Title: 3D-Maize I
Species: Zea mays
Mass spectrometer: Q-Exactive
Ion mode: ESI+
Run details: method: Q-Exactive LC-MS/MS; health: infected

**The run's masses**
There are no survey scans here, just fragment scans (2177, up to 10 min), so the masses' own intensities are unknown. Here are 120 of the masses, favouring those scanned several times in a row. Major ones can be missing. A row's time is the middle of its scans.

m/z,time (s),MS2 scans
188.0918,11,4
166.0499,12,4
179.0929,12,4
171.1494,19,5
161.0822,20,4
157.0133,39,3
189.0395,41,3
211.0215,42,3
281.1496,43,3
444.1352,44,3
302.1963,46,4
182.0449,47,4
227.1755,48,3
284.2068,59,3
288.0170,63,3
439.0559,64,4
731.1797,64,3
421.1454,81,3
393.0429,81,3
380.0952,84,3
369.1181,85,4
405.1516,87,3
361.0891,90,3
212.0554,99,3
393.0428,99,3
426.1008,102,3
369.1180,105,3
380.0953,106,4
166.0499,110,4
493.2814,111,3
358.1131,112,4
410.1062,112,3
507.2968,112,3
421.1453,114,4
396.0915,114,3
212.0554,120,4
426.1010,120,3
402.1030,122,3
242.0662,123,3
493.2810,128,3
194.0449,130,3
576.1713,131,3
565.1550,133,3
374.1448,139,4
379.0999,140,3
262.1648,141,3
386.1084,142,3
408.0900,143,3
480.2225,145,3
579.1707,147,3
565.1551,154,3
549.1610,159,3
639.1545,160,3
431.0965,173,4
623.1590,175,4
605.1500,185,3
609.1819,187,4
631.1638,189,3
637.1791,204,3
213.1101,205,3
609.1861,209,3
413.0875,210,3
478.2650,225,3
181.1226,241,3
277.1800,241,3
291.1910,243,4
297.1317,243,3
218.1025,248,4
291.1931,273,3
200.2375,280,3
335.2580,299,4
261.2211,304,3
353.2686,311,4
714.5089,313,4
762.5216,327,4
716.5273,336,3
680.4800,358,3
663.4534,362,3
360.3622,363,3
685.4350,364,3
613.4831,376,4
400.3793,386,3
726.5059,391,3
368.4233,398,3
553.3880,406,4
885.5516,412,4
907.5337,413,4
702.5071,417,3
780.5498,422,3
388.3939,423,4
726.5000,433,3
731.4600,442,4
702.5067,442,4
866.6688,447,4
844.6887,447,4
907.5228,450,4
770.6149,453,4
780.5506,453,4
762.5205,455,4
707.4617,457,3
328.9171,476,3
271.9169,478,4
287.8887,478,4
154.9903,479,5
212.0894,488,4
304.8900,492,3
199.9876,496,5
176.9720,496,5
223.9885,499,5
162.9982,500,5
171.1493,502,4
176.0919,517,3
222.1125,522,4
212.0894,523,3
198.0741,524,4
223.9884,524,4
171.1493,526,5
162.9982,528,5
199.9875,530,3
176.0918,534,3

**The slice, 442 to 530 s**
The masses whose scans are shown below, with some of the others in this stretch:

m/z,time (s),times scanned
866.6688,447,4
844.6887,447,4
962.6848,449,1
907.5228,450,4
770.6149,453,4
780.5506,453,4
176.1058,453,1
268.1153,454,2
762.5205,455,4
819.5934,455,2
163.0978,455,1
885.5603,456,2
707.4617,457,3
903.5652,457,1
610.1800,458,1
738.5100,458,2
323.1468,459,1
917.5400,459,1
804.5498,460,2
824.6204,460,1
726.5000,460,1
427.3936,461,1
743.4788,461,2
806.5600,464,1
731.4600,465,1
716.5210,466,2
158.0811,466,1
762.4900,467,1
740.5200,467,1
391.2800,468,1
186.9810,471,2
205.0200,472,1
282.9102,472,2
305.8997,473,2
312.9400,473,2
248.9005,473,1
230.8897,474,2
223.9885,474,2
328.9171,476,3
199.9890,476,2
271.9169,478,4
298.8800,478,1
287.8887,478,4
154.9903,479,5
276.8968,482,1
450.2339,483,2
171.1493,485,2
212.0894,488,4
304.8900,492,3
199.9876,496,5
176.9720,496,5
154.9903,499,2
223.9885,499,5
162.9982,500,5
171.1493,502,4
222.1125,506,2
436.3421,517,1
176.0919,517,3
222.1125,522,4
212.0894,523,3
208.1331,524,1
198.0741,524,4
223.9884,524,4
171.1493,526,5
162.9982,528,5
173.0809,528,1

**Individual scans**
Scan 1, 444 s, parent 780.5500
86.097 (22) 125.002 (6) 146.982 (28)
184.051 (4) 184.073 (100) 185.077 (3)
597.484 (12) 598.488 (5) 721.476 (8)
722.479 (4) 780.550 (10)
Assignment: Ion formula probably C42H80NNaO8P+. Confidence 0.62.

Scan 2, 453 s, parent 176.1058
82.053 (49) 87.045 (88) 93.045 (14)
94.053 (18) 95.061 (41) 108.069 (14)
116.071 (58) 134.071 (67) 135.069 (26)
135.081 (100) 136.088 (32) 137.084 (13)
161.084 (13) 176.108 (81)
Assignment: Ion formula probably C11H14NO+.

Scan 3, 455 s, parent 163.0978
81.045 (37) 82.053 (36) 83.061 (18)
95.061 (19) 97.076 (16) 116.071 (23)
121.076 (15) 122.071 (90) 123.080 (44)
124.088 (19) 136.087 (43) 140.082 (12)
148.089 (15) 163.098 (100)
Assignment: Composition C8H11N4+; not identified further. Confidence 1.00.

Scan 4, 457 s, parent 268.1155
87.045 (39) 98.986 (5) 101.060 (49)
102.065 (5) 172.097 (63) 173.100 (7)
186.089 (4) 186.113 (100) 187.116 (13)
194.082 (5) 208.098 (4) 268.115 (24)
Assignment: Ion C11H19NNaO5+, likely [M+Na]+ of C11H19NO5; structure open. Confidence 0.81. Class: Carboxylic acids and derivatives. This ion alone may not settle the call.

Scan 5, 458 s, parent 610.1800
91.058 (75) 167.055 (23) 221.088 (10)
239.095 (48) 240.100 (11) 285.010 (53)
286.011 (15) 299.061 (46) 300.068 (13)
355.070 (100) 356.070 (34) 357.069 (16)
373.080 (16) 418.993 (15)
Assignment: Reads as siloxane background ion. Confidence 0.95.

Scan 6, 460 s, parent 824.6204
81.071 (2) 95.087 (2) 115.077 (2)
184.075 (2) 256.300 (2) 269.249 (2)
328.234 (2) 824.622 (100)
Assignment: Ion formula probably C47H87NO8P+. This scan alone may not settle the call.

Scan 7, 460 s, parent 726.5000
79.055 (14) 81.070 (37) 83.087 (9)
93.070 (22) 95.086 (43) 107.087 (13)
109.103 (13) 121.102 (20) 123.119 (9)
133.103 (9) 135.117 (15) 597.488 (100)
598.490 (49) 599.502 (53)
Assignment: Fragments with one fitting formula: 135.117 C10H15+, 121.102 C9H13+, 95.086 C7H11+, 93.070 C7H9+, 81.070 C6H9+.

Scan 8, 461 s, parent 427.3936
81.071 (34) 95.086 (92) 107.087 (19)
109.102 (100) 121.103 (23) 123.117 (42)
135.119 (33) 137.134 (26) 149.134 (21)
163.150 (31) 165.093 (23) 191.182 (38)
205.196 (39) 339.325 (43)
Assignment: Composition C30H51O+; not identified further. This ion alone may not settle the call.

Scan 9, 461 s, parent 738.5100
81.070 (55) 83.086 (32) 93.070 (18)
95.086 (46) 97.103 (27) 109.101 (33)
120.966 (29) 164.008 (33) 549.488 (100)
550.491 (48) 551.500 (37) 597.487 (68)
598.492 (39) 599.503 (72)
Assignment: [M+H]+ of PE 36:5, C41H72NO8P (rule-based lipid annotation). Sum composition; the individual chains are not resolved.

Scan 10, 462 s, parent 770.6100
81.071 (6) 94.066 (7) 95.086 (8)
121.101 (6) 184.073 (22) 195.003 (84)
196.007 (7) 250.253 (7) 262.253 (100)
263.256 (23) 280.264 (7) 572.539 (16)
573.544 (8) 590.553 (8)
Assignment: Ion C44H84NO9+, likely [M+H]+ of C44H83NO9; structure open. This scan alone may not settle the call. Confidence 0.82.

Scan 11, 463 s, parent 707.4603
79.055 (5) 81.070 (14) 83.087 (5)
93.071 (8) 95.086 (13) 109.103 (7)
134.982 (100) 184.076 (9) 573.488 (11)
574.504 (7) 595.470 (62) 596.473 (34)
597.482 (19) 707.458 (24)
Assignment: Ion formula probably C38H69NaO8P+. This scan alone may not settle the call. Confidence 0.73.
Ranked candidates for C38H69O8P [M+Na]+:
- CCC=CCC=CCC=CCCCCCCCC(=O)OC(COC(=O)CCCCCCCCCCCCCCC)COP(=O)(O)OC, p=14%
- CCC=CCC=CCC=CCCCCCCCCCC(=O)OC(COC(=O)CCCCCCCCCCCCC)COP(=O)(O)OC, p=8%
- CCCCC=CCC=CCCCCCCCC(=O)OC(COC(=O)CCCCCCCC=CCCCCCCC)COP(=O)(O)OC, p=3%
- something else, p=75%

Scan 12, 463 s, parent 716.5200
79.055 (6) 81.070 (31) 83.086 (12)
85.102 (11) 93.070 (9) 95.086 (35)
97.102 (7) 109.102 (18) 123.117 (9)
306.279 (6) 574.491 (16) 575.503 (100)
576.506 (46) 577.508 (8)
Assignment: PE 34:2, C39H74NO8P, [M+H]+; phosphatidylethanolamine by its class-specific fragments.

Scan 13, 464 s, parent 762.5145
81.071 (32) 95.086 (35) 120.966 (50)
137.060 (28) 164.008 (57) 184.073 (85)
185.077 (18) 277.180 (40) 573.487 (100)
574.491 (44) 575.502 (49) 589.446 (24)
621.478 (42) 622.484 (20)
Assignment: Fragments with one fitting formula: 95.086 C7H11+, 81.071 C6H9+.

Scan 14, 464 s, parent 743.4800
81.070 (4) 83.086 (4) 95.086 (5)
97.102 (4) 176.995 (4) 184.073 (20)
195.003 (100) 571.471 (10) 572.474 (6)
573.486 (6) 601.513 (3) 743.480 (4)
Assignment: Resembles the [M+Na]+ spectrum of PG 32:0 (m/z 745.4990); the precursor differs by -H2. 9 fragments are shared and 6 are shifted. Likely C38H73O10P, observed as [M+Na]+. Suggests two fewer hydrogens (one more ring or double bond). Treat the relationship as a lead only.

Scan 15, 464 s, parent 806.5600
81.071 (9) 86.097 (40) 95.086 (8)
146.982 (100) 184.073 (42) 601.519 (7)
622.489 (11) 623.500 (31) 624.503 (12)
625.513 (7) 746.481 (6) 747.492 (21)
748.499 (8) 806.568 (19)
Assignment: Fragments with one fitting formula: 95.086 C7H11+, 86.097 C5H12N+, 81.071 C6H9+.

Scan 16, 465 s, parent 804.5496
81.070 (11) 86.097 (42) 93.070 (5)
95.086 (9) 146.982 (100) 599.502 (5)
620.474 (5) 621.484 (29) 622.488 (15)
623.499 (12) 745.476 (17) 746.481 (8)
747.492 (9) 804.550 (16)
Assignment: Tentatively the lipid PC 36:4 (C44H80NO8P, [M+Na]+). Confidence 0.59.

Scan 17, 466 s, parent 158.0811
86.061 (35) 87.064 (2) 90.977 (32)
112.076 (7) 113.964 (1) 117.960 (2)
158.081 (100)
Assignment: Ion formula probably C7H12NO3+. Confidence 0.56.

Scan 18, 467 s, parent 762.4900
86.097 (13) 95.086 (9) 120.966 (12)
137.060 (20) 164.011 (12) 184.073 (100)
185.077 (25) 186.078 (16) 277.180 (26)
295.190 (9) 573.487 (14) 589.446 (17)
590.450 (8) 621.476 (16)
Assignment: Fragments with one fitting formula: 95.086 C7H11+, 86.097 C5H12N+.

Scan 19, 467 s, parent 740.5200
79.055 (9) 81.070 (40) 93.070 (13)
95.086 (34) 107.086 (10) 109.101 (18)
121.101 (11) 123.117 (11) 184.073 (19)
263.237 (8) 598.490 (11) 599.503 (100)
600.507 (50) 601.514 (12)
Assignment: Composition C41H75NO8P+; not identified further. Confidence 1.00. Class: Glycerophospholipids.

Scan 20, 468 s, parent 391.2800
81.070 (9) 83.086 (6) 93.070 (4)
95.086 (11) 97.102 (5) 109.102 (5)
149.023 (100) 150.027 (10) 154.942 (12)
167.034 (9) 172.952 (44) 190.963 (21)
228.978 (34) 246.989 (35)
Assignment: Fragments with one fitting formula: 109.102 C8H13+, 95.086 C7H11+, 83.086 C6H11+, 81.070 C6H9+.

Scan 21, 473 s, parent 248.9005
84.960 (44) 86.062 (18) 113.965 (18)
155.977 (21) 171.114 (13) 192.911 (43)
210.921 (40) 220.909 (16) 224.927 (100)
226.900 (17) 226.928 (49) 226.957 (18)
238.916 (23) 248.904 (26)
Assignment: Reads as inorganic or metal-containing ion. Confidence 0.80.

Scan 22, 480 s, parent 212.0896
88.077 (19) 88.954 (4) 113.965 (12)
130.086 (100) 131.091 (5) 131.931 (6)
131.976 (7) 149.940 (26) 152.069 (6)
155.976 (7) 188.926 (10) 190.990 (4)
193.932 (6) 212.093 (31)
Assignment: Ion C8H15NNaO4+, likely [M+Na]+ of C8H15NO4; structure open. Confidence 0.92.
Ranked candidates for C8H15NO4 [M+Na]+:
- CC(=O)OCCN(CCO)C(C)=O (in silico), p=19%
- something else, p=81%

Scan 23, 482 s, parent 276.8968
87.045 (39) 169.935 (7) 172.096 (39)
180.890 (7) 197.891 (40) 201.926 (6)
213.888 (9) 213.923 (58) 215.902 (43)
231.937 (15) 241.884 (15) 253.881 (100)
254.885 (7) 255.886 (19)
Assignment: Reads as inorganic or metal-containing ion. Confidence 0.80.

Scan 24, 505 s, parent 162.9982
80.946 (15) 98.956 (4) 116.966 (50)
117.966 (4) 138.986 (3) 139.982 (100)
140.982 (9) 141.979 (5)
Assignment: Reads as inorganic or metal-containing ion. Confidence 0.80.

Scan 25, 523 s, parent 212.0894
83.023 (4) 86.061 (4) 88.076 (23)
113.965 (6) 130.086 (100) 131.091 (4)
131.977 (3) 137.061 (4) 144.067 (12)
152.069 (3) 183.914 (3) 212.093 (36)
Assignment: Ion C8H15NNaO4+, likely [M+Na]+ of C8H15NO4; structure open. Confidence 0.94. Class: Carboxylic acids and derivatives.
Ranked candidates for C8H15NO4 [M+Na]+:
- CC(=O)OCCN(CCO)C(C)=O (in silico), p=20%
- 2-(2-acetyloxyethylamino)ethyl acetate, CC(=O)OCCNCCOC(C)=O, p=4%
- something else, p=76%

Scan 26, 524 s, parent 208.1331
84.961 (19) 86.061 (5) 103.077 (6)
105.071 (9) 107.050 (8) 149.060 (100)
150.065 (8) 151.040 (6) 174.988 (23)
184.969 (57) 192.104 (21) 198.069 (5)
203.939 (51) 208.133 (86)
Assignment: Ion formula probably C12H18NO2+.

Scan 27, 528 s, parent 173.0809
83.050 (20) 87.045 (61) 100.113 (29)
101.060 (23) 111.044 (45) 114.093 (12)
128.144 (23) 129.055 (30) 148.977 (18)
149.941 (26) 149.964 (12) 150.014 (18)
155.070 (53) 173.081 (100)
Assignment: Composition C8H13O4+; not identified further. Confidence 0.99.

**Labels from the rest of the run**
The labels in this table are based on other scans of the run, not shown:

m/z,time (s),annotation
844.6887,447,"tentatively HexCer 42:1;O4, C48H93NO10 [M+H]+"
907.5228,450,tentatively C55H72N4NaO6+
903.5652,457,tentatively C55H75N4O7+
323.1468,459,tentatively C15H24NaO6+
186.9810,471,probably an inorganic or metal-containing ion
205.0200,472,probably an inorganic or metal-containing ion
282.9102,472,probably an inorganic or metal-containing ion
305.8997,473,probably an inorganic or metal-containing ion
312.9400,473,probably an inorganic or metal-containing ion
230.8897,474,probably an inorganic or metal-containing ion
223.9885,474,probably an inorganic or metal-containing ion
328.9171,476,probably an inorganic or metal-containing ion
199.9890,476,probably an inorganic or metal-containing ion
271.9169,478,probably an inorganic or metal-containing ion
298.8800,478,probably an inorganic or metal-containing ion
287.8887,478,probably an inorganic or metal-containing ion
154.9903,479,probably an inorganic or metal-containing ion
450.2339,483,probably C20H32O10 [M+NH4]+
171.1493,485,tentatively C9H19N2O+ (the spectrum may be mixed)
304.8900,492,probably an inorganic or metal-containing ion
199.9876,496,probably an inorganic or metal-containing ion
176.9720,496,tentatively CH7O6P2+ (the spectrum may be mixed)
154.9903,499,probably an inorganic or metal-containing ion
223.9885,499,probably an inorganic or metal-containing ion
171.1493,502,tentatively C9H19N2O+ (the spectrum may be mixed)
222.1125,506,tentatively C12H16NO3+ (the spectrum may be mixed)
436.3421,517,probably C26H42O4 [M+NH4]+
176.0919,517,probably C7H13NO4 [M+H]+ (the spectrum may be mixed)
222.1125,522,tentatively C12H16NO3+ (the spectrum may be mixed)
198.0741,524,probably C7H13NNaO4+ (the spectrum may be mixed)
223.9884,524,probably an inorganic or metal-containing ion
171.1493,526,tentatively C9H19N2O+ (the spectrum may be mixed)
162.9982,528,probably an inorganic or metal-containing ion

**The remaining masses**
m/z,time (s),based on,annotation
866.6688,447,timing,probably [M+Na]+ of the molecule that gives 844.6887 (tentatively HexCer 42:1;O4)
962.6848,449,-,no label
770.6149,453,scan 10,probably C44H83NO9 [M+H]+
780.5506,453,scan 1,tentatively C42H80NNaO8P+
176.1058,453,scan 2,tentatively C11H14NO+
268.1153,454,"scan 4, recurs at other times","probably C11H19NO5 [M+Na]+ (perhaps background, or a peak's tail)"
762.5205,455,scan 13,no label
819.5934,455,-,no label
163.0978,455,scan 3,C8H11N4+
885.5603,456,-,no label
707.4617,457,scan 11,tentatively C38H69NaO8P+
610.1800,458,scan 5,probably a siloxane background ion
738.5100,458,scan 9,"PE 36:5, C41H72NO8P [M+H]+"
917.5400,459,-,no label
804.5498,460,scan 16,"tentatively PC 36:4, C44H80NO8P [M+Na]+"
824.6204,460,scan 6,tentatively C47H87NO8P+
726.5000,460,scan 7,no label
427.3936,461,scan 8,probably C30H51O+
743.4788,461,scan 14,probably C38H73O10P [M+Na]+
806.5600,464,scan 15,no label
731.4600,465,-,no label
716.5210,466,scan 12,"PE 34:2, C39H74NO8P [M+H]+"
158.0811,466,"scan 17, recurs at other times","tentatively C7H12NO3+ (perhaps background, or a peak's tail)"
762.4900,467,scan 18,no label
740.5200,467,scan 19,C41H75NO8P+
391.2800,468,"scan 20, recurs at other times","no label (perhaps background, or a peak's tail)"
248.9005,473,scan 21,probably an inorganic or metal-containing ion
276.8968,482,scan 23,probably an inorganic or metal-containing ion
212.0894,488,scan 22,probably C8H15NO4 [M+Na]+
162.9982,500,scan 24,probably an inorganic or metal-containing ion
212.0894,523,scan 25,probably C8H15NO4 [M+Na]+
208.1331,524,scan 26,tentatively C12H18NO2+
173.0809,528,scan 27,C8H13O4+

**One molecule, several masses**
- At 447 s, 2 masses probably come from one molecule, tentatively HexCer 42:1;O4 (C48H93NO10): 844.6887 [M+H]+ and 866.6688 [M+Na]+.